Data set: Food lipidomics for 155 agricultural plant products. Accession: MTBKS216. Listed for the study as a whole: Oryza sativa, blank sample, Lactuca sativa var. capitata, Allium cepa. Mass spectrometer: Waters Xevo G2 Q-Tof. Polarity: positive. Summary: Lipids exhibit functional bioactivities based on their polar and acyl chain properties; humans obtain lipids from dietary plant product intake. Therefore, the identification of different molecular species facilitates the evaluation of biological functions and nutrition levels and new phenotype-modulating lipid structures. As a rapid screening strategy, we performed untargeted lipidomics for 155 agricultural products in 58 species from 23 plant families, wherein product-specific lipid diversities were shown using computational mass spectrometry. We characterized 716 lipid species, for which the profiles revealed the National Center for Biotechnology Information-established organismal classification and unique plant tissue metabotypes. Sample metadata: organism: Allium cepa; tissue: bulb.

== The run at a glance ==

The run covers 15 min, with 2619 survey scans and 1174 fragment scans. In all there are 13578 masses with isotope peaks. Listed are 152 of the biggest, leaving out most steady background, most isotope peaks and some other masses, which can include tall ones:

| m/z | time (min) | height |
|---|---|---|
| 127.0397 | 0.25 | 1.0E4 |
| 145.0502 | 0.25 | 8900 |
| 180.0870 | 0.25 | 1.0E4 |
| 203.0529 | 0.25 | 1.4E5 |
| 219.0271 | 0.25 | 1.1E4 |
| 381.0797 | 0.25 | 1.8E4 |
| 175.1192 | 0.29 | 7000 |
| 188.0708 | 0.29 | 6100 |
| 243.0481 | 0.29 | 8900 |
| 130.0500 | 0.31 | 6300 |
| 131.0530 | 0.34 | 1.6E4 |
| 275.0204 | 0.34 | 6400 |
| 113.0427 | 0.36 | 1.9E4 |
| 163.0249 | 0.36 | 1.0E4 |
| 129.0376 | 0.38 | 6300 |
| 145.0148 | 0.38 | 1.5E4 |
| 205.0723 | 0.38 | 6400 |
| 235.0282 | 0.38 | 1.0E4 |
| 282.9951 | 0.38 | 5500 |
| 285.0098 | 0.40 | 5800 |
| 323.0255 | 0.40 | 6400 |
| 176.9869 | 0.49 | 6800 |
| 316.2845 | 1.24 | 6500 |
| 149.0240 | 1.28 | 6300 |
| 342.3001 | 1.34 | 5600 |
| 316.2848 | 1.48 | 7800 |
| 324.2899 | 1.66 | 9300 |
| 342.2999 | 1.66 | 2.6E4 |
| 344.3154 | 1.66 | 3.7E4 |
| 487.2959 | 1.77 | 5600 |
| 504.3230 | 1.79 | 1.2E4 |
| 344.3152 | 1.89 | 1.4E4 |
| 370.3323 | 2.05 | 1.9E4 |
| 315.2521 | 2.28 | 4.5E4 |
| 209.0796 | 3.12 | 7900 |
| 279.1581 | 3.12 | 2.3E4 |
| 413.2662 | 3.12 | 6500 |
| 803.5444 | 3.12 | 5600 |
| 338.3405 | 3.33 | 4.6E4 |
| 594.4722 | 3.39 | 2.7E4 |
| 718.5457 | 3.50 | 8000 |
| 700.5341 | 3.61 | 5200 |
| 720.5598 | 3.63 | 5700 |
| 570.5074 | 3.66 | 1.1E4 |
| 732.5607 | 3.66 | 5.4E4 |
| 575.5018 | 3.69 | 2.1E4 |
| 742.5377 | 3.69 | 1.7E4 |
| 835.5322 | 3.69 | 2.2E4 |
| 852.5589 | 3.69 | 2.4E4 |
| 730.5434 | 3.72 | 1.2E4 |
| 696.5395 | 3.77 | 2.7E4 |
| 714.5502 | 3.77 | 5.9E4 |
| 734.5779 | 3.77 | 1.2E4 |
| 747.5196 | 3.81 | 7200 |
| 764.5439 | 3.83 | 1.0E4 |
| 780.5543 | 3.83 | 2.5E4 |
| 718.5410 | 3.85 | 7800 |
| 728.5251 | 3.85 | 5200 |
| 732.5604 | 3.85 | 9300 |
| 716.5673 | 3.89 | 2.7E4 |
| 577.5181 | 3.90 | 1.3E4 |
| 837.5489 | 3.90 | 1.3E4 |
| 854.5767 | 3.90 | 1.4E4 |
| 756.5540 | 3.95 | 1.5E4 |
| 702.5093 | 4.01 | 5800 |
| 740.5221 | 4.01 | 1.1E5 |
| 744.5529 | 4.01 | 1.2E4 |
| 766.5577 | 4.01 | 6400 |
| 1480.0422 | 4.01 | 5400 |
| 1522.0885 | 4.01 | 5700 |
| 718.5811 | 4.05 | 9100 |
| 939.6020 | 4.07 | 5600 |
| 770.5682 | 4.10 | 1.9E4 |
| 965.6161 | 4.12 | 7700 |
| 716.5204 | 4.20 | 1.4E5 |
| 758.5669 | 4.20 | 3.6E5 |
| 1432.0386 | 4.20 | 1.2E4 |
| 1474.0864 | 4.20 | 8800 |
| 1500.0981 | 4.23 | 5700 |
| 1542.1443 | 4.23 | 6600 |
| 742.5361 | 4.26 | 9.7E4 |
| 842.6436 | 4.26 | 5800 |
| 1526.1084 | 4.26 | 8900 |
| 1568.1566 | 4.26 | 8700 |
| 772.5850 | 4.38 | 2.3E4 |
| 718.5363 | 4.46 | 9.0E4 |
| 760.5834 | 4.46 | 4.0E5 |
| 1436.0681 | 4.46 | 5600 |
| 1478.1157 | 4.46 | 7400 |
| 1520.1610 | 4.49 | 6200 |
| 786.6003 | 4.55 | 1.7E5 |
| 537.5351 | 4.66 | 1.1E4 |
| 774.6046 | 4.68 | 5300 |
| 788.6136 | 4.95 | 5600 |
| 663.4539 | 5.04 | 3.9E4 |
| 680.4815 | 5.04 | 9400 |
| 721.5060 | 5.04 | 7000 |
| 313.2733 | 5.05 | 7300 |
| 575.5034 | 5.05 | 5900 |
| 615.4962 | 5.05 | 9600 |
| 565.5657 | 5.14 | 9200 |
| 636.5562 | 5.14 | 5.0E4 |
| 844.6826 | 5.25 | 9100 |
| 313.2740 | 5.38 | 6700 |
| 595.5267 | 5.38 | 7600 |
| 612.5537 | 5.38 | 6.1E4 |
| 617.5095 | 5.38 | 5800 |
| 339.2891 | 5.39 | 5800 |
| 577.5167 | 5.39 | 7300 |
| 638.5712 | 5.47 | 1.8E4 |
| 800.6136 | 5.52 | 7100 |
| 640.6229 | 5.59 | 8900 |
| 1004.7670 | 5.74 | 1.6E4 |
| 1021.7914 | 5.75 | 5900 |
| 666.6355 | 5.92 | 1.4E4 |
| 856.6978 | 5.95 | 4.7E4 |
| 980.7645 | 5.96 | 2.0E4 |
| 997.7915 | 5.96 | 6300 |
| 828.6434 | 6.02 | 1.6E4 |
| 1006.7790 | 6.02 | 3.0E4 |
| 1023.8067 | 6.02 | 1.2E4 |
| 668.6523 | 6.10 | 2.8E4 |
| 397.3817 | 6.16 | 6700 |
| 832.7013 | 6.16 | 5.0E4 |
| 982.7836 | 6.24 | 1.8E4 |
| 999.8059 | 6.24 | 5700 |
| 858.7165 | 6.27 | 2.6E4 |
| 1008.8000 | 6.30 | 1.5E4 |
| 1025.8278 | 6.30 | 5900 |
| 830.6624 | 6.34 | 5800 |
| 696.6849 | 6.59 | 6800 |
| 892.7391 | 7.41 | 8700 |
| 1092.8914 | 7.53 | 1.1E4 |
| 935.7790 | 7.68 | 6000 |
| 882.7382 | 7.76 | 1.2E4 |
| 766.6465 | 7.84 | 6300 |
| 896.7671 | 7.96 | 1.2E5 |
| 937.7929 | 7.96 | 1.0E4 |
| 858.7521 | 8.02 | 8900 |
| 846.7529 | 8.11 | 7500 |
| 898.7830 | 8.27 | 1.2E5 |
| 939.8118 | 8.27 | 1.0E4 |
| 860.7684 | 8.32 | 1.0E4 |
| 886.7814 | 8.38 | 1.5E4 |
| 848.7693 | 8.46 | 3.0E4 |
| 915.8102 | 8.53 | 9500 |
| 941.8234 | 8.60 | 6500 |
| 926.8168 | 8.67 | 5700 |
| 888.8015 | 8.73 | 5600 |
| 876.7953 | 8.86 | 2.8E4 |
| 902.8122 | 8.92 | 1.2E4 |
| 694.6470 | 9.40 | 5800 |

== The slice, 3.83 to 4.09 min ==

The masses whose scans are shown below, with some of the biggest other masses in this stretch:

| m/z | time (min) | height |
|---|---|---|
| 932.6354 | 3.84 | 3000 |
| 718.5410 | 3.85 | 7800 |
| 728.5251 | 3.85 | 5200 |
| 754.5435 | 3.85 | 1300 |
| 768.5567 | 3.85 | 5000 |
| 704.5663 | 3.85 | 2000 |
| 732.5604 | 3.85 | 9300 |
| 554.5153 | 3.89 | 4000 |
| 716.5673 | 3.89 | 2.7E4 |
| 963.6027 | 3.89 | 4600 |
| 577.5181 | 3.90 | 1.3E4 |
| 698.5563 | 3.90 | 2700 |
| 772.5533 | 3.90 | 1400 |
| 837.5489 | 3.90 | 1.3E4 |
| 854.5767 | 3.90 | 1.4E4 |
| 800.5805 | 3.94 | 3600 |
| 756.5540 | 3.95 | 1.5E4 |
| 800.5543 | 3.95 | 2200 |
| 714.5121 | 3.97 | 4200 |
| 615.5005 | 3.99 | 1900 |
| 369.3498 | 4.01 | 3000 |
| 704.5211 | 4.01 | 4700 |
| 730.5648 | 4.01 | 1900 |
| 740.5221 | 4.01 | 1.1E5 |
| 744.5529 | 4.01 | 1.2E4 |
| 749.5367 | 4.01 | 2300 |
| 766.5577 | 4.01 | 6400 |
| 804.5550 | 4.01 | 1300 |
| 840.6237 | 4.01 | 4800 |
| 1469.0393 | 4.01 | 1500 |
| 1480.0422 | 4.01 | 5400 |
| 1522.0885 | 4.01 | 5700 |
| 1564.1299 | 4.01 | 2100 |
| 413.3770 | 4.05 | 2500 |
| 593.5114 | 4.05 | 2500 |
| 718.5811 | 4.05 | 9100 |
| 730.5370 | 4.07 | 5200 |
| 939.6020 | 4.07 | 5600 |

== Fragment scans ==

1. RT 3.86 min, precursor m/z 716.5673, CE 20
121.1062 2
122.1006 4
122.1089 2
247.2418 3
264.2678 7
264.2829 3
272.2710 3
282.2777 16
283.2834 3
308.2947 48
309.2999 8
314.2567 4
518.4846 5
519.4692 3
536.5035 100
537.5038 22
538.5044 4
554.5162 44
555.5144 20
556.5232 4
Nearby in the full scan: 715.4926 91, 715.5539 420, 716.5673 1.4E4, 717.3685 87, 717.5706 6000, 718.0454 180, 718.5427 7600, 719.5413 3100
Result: The ion is C40H78NO9+. Class: Sphingolipids.
Peak assignments: 264.2678 = C18H34N+ | 282.2777 = C18H36NO+ | 308.2947 = C20H38NO+ | 536.5035 = C34H66NO3+ | 537.5038 = C38H65O+ | 554.5162 = C34H68NO4+ | 555.5144 = C38H67O2+

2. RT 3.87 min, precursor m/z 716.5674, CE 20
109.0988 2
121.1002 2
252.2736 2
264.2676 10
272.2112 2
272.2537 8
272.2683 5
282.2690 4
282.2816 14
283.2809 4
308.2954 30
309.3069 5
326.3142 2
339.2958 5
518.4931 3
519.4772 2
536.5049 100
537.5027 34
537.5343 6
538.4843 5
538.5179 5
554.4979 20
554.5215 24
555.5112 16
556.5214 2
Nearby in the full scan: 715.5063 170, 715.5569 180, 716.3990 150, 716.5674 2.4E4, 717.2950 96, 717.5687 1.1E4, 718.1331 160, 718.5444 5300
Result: Likely formula C40H77NO9 ([M+H]+, ion C40H78NO9+). Class: Sphingolipids.
Peak assignments: 264.2676 = C18H34N+ | 282.2816 = C18H36NO+ | 308.2954 = C20H38NO+ | 536.5049 = C34H66NO3+ | 537.5027 = C38H65O+ | 538.4843 = C33H64NO4+ | 538.5179 = C34H68NO3+ | 554.4979 = C37H64NO2+ | 555.5112 = C38H67O2+

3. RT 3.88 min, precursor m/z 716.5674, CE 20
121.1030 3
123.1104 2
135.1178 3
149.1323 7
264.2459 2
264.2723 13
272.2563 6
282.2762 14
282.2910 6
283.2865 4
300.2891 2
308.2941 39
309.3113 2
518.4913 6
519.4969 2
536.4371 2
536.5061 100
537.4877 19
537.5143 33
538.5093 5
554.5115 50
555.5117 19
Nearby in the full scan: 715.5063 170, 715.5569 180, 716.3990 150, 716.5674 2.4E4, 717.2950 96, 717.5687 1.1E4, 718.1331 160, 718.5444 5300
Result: Likely formula C40H77NO9 ([M+H]+, ion C40H78NO9+).
Peak assignments: 149.1323 = C11H17+ | 272.2563 = C16H34NO2+ | 308.2941 = C20H38NO+ | 518.4913 = C34H64NO2+ | 536.5061 = C34H66NO3+ | 537.4877 = C34H65O4+ | 554.5115 = C34H68NO4+ | 555.5117 = C38H67O2+

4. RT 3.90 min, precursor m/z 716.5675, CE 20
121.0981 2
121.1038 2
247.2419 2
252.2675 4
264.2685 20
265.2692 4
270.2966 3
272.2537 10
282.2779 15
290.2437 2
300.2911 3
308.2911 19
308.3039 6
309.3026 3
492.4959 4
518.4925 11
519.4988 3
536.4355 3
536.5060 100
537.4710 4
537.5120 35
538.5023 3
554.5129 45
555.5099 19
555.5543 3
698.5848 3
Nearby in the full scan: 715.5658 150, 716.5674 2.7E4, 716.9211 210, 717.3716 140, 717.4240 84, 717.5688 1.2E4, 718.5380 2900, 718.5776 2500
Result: Likely formula C40H77NO9 ([M+H]+, ion C40H78NO9+).
Peak assignments: 252.2675 = C17H34N+ | 264.2685 = C18H34N+ | 282.2779 = C18H36NO+ | 518.4925 = C34H64NO2+ | 536.5060 = C34H66NO3+ | 554.5129 = C34H68NO4+ | 555.5099 = C38H67O2+

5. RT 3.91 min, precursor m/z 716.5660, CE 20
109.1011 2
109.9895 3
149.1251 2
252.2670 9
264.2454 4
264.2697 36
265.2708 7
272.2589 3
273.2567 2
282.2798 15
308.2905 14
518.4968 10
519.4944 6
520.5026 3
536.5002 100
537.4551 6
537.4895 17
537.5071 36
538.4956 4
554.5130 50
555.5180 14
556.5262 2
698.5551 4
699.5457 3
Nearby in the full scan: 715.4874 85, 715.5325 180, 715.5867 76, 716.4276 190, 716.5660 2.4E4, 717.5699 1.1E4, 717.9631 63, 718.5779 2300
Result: The ion is C40H78NO9+. Class: Sphingolipids.
Peak assignments: 252.2670 = C17H34N+ | 264.2697 = C18H34N+ | 282.2798 = C18H36NO+ | 518.4968 = C34H64NO2+ | 519.4944 = C38H63+ | 536.5002 = C34H66NO3+ | 537.4551 = C33H61O5+ | 537.4895 = C34H65O4+ | 537.5071 = C38H65O+ | 554.5130 = C34H68NO4+

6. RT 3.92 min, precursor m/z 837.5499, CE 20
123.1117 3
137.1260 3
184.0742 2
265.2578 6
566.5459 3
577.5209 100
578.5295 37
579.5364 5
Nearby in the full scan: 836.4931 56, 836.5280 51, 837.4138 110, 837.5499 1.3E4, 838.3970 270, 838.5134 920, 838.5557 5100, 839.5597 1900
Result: Likely formula C43H81O13P ([M+H]+, ion C43H82O13P+). Class: Glycerophospholipids.
Peak assignments: 577.5209 = C37H69O4+ | 579.5364 = C37H71O4+

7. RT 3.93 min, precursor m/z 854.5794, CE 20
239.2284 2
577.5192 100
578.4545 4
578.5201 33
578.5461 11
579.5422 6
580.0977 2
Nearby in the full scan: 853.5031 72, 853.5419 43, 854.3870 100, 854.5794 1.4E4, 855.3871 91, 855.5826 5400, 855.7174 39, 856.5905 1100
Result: Elutes with scan 6, and together they fit one molecule, C43H81O13P, as [M+H]+ there and [M+NH4]+ here. The ion is then C43H85NO13P+.
Peak assignments: 577.5192 = C37H69O4+

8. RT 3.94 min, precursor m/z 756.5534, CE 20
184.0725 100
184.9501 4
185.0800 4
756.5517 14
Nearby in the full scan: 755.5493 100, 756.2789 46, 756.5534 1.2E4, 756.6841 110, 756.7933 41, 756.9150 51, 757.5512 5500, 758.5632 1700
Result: PC 34:3, C42H78NO8P, [M+H]+; phosphatidylcholine by its class-specific fragments.
Peak assignments: 184.0725 = C5H15NO4P+ | 185.0800 = C9H13O4+ | 756.5517 = C42H79NO8P+ precursor

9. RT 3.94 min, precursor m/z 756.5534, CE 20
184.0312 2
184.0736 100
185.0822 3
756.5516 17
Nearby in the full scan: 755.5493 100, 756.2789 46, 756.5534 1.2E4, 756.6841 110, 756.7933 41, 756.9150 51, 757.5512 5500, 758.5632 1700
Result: phosphatidylcholine; PC 34:3; C42H78NO8P; [M+H]+. Sum composition; the individual chains are not resolved.
Peak assignments: 184.0736 = C5H15NO4P+ | 756.5516 = C42H79NO8P+ precursor

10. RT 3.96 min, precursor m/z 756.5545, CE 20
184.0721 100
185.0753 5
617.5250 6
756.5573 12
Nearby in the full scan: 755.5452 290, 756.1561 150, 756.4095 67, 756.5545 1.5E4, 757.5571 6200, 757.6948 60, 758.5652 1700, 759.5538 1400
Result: phosphatidylcholine; PC 34:3; C42H78NO8P; [M+H]+.
Peak assignments: 184.0721 = C5H15NO4P+ | 617.5250 = C36H74O5P+ | 756.5573 = C42H79NO8P+ precursor

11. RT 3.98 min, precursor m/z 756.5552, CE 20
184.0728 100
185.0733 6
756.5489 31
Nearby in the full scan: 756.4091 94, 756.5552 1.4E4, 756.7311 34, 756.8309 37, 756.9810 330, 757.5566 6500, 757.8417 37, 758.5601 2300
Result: phosphatidylcholine; PC 34:3; C42H78NO8P; [M+H]+. Sum composition; the individual chains are not resolved.
Peak assignments: 184.0728 = C5H15NO4P+ | 756.5489 = C42H79NO8P+ precursor

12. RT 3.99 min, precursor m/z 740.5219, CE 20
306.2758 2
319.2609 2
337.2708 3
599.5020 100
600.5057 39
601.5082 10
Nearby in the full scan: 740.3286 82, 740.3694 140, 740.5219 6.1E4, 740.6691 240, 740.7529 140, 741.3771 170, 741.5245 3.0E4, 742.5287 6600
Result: Level 3: PE 36:4 | C41H74NO8P | [M+H]+. Only the total of carbons and double bonds is known.
Peak assignments: 599.5020 = C39H67O4+

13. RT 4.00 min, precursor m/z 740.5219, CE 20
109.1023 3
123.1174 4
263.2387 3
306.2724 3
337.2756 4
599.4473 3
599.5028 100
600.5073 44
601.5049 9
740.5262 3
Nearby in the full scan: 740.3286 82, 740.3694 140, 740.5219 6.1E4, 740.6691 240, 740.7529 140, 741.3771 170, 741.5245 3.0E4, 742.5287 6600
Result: Level 3: PE 36:4 | C41H74NO8P | [M+H]+.
Peak assignments: 337.2756 = C21H37O3+ | 599.5028 = C39H67O4+ | 740.5262 = C41H75NO8P+ precursor

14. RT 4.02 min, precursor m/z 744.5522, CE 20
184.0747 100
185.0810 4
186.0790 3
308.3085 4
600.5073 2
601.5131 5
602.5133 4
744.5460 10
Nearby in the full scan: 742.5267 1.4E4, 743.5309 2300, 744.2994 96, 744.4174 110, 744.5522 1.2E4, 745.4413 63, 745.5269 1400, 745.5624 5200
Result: The ion is C41H79NO8P+. Class: Glycerophospholipids.
Peak assignments: 602.5133 = C38H68NO4+ | 744.5460 = C41H79NO8P+ precursor

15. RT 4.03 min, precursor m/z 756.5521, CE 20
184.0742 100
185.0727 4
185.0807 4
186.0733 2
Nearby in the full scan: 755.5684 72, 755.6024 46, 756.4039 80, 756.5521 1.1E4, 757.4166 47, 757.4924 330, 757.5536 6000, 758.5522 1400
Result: Lipid: PC 34:3 (C42H78NO8P, [M+H]+).

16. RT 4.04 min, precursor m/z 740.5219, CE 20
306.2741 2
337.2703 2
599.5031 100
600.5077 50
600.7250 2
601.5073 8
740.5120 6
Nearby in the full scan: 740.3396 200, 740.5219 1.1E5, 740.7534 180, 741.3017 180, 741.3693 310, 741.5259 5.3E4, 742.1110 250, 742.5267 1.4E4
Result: PE 36:4, C41H74NO8P, [M+H]+; phosphatidylethanolamine by its class-specific fragments. Only the total of carbons and double bonds is known.
Peak assignments: 599.5031 = C39H67O4+ | 600.5077 = C35H71NO4P+

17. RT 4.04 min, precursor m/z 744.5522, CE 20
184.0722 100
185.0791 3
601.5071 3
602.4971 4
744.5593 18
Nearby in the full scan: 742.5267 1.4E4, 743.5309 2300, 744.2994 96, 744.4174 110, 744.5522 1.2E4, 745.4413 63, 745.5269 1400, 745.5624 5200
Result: The ion is C41H79NO8P+. Class: Glycerophospholipids.
Peak assignments: 184.0722 = C5H15NO4P+ | 744.5593 = C41H79NO8P+ precursor

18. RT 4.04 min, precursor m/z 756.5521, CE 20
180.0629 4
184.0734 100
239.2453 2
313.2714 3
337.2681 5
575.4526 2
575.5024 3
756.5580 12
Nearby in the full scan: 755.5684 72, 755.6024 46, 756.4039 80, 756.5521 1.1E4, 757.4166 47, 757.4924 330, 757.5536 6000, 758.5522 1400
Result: [M+H]+ of PC 34:3, C42H78NO8P (rule-based lipid annotation). Only the total of carbons and double bonds is known.
Peak assignments: 184.0734 = C5H15NO4P+ | 756.5580 = C42H79NO8P+ precursor

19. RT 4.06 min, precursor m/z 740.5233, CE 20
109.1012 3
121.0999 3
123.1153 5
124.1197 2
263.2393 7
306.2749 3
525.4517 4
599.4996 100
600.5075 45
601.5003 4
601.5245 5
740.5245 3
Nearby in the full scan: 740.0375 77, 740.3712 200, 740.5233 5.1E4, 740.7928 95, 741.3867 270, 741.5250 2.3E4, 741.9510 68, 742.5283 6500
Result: Level 3: PE 36:4 | C41H74NO8P | [M+H]+. Sum composition; the individual chains are not resolved.
Peak assignments: 599.4996 = C39H67O4+ | 600.5075 = C35H71NO4P+ | 740.5245 = C41H75NO8P+ precursor

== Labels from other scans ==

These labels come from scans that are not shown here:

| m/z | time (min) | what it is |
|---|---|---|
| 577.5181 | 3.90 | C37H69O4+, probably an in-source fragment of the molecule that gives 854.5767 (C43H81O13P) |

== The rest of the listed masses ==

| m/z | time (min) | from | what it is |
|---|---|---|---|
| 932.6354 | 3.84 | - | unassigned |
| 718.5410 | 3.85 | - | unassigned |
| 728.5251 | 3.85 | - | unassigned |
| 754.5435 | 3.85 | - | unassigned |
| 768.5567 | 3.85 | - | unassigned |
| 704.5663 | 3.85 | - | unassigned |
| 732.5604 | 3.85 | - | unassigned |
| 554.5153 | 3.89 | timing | probably an in-source fragment of the molecule that gives 716.5673 (C40H77NO9) |
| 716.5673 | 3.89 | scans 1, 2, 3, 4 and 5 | probably C40H77NO9 [M+H]+ |
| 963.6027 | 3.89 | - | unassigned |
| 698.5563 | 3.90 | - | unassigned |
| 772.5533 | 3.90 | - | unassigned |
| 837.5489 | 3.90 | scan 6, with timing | probably [M+H]+ of the molecule that gives 854.5767 (C43H81O13P) |
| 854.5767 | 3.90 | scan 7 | probably C43H81O13P [M+NH4]+ |
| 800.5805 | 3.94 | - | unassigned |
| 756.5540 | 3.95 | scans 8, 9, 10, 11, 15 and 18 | PC 34:3, C42H78NO8P [M+H]+ |
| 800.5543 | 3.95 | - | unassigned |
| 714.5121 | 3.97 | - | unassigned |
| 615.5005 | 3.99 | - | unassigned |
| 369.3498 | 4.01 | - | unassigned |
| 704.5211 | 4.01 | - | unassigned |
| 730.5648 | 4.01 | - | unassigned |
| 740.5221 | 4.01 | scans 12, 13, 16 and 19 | PE 36:4, C41H74NO8P [M+H]+ |
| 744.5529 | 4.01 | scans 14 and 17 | C41H79NO8P+ |
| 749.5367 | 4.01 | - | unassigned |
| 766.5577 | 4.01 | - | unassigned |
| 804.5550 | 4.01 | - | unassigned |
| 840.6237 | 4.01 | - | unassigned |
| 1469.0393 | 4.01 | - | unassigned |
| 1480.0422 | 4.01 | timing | probably [2M+H]+ of the molecule that gives 740.5221 (PE 36:4) |
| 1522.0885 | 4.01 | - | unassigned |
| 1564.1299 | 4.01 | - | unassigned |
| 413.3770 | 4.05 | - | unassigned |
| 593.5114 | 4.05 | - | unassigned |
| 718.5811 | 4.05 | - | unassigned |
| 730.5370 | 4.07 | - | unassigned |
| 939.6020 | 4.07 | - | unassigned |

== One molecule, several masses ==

- At 3.89 min, 2 masses probably come from one molecule, C40H77NO9: 716.5673 [M+H]+ and 554.5153 fragment.
- At 3.90 min, 3 masses probably come from one molecule, C43H81O13P: 854.5767 [M+NH4]+, 837.5489 [M+H]+ and 577.5181 fragment.
- At 4.01 min, 2 masses probably come from one molecule, PE 36:4 (C41H74NO8P): 740.5221 [M+H]+ and 1480.0422 [2M+H]+.